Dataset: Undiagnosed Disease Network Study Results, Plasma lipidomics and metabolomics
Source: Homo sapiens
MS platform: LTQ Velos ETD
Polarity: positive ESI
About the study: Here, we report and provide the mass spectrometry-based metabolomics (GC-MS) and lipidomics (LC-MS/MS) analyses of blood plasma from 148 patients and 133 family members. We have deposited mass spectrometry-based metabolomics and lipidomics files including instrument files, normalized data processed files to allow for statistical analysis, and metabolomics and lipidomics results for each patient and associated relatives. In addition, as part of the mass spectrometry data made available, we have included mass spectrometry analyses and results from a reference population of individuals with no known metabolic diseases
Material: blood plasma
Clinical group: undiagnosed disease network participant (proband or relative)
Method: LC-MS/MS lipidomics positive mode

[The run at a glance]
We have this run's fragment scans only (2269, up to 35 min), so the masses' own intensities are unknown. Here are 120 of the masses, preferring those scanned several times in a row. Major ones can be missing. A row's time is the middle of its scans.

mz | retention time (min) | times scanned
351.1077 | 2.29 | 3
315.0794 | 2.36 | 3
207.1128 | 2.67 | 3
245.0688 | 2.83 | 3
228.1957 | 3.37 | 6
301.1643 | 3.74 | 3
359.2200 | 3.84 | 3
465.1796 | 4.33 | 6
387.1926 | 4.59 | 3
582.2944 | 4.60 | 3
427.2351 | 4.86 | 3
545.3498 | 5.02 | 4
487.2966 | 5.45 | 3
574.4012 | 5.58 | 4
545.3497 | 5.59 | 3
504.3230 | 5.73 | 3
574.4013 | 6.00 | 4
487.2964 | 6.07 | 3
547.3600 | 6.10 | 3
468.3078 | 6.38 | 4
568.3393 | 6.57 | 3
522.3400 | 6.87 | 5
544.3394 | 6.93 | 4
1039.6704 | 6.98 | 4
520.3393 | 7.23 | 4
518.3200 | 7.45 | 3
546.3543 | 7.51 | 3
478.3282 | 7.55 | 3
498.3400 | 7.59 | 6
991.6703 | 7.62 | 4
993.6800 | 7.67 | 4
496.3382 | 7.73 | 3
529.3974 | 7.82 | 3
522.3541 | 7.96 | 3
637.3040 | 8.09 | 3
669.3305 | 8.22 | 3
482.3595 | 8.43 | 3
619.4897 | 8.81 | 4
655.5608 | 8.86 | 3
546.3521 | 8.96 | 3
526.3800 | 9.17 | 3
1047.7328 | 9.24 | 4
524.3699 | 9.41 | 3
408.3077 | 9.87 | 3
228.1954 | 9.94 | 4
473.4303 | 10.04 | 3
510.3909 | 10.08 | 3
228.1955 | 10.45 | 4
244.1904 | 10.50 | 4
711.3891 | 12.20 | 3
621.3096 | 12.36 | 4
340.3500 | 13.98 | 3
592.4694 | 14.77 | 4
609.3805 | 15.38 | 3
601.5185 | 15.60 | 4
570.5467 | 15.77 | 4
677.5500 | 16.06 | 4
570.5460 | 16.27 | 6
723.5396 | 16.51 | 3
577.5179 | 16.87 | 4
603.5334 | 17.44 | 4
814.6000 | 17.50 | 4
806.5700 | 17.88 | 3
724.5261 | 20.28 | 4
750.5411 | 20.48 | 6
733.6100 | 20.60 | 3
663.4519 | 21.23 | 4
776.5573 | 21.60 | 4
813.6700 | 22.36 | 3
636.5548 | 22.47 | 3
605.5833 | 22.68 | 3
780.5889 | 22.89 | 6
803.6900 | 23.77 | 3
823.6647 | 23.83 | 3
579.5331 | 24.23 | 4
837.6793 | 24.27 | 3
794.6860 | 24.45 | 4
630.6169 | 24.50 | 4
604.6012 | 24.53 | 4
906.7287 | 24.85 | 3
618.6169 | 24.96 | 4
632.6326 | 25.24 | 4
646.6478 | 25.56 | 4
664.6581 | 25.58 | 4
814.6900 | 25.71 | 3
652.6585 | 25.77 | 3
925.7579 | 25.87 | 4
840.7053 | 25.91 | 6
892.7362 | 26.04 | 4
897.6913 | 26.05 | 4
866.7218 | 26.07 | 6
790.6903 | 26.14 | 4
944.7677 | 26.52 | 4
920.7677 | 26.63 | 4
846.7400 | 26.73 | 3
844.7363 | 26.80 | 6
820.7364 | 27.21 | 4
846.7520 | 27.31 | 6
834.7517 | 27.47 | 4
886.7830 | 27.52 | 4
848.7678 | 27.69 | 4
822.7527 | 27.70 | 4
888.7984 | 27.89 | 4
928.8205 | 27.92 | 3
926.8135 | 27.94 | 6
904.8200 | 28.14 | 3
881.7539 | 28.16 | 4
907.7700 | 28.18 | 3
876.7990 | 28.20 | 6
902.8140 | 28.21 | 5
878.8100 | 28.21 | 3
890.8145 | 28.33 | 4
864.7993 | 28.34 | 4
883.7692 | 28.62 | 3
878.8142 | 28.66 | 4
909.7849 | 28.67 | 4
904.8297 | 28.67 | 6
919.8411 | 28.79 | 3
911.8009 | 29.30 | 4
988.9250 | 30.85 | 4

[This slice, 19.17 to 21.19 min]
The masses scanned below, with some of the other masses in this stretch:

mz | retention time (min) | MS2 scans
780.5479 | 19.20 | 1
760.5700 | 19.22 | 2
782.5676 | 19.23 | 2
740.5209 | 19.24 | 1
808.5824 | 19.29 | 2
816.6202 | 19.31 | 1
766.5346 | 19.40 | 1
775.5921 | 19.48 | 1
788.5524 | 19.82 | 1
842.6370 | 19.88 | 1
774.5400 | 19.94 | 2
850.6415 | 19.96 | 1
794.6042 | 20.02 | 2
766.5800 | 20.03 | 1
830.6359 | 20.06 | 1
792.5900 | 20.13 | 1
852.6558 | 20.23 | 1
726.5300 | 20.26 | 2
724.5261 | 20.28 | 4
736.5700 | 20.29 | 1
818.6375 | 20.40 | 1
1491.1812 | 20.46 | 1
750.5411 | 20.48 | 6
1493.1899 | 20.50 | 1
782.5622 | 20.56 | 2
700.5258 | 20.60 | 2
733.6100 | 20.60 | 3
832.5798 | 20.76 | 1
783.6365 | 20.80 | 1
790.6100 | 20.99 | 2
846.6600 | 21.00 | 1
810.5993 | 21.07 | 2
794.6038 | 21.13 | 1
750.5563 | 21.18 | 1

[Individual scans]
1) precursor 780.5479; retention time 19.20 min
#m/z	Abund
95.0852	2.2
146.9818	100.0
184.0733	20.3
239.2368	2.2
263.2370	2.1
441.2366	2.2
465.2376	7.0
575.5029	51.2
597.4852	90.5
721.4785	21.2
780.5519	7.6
C42H80NNaO8P+; most likely C42H80NO8P as [M+Na]+. No structure assigned. Confidence 0.83. Class: Glycerophospholipids.
Peaks: 780.5519 = precursor; 721.4785 = C39H71NaO8P+; 465.2376 = C23H39NaO6P+; 146.9818 = C2H5NaO4P+

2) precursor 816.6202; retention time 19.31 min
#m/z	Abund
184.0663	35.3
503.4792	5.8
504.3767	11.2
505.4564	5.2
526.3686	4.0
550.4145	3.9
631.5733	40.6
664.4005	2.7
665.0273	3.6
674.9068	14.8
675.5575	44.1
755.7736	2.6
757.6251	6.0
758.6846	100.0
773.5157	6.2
Tentative composition C44H87N3O8P+. Another ion of the same compound would help confirm this.

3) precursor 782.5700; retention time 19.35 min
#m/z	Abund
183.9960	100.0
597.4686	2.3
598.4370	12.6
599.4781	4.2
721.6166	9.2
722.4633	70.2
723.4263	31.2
Tentative composition C44H81NO8P+. This scan alone may not settle the call.

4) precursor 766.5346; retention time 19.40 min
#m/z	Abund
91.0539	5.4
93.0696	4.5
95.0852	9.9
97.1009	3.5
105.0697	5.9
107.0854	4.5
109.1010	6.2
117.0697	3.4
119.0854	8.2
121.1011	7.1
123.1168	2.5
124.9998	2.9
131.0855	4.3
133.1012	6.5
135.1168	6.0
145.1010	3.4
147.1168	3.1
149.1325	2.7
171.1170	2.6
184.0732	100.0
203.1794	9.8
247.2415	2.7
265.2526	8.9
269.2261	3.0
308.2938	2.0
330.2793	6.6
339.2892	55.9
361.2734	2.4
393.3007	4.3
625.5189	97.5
Ion formula C43H77NO8P+; adduct and structure open. Confidence 1.00. Class: Glycerophospholipids.
Peaks: 625.5189 = C41H69O4+; 393.3007 = C24H41O4+; 339.2892 = C21H39O3+; 330.2793 = C22H36NO+; 265.2526 = C18H33O+; 203.1794 = C15H23+; 184.0732 = C5H15NO4P+; 135.1168 = C10H15+; 133.1012 = C10H13+; 131.0855 = C10H11+; 121.1011 = C9H13+; 119.0854 = C9H11+; 109.1010 = C8H13+; 107.0854 = C8H11+; 105.0697 = C8H9+; 95.0852 = C7H11+; 93.0696 = C7H9+; 91.0539 = C7H7+

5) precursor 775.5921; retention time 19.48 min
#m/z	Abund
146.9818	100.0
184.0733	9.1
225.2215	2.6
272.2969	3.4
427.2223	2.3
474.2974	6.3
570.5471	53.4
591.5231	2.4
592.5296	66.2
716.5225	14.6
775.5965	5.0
Tentative composition C42H84N2O8P+. This scan alone may not settle the call. Confidence 0.71.
Peaks: 775.5965 = precursor; 716.5225 = C39H75NO8P+; 592.5296 = C37H70NO4+; 474.2974 = C24H45NO6P+; 184.0733 = C5H15NO4P+

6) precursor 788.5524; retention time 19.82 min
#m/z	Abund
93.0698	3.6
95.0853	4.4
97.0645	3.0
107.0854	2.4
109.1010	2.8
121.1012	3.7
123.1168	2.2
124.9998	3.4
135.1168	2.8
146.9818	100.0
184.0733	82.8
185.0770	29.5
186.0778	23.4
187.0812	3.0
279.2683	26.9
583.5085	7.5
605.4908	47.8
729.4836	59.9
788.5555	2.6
[M+Na]+ of PC O-36:5, C44H80NO7P. Confidence 0.91.
Peaks: 788.5555 = precursor; 729.4836 = C41H71NaO7P+; 583.5085 = C39H67O3+; 279.2683 = C19H35O+; 146.9818 = C2H5NaO4P+; 95.0853 = C7H11+

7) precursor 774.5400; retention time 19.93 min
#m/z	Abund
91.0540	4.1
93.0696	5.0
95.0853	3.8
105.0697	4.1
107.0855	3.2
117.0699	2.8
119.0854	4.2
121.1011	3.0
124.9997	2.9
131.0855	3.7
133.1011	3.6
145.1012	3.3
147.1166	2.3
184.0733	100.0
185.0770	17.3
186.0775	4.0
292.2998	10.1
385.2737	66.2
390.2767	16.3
Ion formula C45H77NO7P+; adduct and structure open. Confidence 0.99. Class: Glycerophospholipids.
Peaks: 390.2767 = C20H41NO4P+; 385.2737 = C25H37O3+; 292.2998 = C20H38N+; 184.0733 = C5H15NO4P+; 119.0854 = C9H11+; 105.0697 = C8H9+; 93.0696 = C7H9+; 91.0540 = C7H7+

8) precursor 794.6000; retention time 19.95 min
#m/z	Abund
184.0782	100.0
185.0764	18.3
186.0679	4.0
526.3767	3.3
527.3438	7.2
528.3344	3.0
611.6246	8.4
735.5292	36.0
Tentative composition C46H85NO7P+. This scan alone may not settle the call. Some main peaks are unassigned, so the spectrum may be mixed.

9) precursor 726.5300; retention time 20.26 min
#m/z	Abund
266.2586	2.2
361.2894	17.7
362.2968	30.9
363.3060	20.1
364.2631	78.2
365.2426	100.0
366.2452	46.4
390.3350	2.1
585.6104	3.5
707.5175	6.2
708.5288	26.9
Tentative composition C41H75NO7P+. What was isolated is the M+2 isotope of that ion. Confidence 0.54.

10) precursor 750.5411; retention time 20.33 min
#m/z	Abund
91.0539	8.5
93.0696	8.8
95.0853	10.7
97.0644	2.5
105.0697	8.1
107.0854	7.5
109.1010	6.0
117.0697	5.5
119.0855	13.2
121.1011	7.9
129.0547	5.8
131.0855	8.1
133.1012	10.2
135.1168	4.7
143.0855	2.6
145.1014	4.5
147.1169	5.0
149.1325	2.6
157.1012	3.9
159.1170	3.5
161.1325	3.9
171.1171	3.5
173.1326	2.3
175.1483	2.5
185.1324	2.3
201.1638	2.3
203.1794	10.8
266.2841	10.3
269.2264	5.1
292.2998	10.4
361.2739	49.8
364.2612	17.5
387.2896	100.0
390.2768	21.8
Ion formula C43H77NO7P+; adduct and structure open. Confidence 1.00. Class: Glycerophospholipids.
Peaks: 390.2768 = C20H41NO4P+; 387.2896 = C25H39O3+; 364.2612 = C18H39NO4P+; 361.2739 = C23H37O3+; 292.2998 = C20H38N+; 269.2264 = C20H29+; 266.2841 = C18H36N+; 203.1794 = C15H23+; 147.1169 = C11H15+; 145.1014 = C11H13+; 135.1168 = C10H15+; 133.1012 = C10H13+; 131.0855 = C10H11+; 129.0547 = C6H9O3+; 121.1011 = C9H13+; 119.0855 = C9H11+; 117.0697 = C9H9+; 109.1010 = C8H13+; 107.0854 = C8H11+; 105.0697 = C8H9+; 95.0853 = C7H11+; 93.0696 = C7H9+; 91.0539 = C7H7+

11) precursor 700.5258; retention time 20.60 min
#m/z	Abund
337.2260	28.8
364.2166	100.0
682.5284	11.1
Tentative composition C39H75NO7P+. This scan alone may not settle the call. Confidence 0.70.
Peaks: 337.2260 = C19H31NO4+•

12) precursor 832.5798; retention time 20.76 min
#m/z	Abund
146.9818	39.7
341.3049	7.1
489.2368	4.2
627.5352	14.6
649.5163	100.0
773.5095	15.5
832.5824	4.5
Tentatively the lipid PC 38:4 (C46H84NO8P, [M+Na]+). Confidence 0.50.
Peaks: 832.5824 = precursor; 773.5095 = C43H75NaO8P+; 627.5352 = C41H71O4+; 489.2368 = C25H39NaO6P+; 341.3049 = C21H41O3+; 146.9818 = C2H5NaO4P+

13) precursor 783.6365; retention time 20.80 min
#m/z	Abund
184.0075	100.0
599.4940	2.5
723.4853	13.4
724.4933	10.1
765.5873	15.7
Likely the lipid SM 40:3;O2 (C45H87N2O6P, [M+H]+). This scan alone may not settle the call. Confidence 0.86.

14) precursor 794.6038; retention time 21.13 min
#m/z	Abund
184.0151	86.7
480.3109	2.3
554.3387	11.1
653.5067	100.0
Tentative composition C46H85NO7P+. Some main peaks are unassigned, so the spectrum may be mixed.

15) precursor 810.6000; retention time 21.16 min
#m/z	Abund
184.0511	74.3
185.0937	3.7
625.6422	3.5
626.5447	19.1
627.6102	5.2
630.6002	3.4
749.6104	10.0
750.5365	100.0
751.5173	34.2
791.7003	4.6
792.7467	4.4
Tentative composition C46H85NO8P+. This scan alone may not settle the call.

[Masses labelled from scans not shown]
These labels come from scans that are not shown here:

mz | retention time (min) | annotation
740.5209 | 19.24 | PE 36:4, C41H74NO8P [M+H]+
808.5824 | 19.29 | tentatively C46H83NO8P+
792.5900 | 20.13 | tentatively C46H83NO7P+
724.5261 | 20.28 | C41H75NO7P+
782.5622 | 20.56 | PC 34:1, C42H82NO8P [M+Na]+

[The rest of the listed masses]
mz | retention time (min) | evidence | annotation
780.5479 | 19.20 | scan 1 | probably C42H80NO8P [M+Na]+
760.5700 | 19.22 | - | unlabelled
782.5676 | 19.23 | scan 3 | tentatively C44H81NO8P+
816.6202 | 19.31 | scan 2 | tentatively C44H87N3O8P+
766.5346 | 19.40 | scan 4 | C43H77NO8P+
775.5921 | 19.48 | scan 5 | tentatively C42H84N2O8P+
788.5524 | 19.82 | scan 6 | PC O-36:5, C44H80NO7P [M+Na]+
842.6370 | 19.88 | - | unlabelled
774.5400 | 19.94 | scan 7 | C45H77NO7P+
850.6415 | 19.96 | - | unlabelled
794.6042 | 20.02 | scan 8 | tentatively C46H85NO7P+ (the spectrum may be mixed)
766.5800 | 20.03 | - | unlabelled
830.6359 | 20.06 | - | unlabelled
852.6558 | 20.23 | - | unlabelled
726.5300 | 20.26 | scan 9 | perhaps an isotope peak of C41H75NO7P+
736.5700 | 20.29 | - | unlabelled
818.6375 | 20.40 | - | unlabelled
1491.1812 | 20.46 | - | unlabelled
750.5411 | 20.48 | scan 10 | C43H77NO7P+
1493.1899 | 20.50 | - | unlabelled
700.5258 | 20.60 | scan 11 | tentatively C39H75NO7P+
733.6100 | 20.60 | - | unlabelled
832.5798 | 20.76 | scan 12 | tentatively PC 38:4, C46H84NO8P [M+Na]+
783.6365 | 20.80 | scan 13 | likely SM 40:3;O2, C45H87N2O6P [M+H]+
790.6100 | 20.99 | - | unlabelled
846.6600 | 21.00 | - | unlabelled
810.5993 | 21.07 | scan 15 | tentatively C46H85NO8P+
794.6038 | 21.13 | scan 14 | tentatively C46H85NO7P+ (the spectrum may be mixed)
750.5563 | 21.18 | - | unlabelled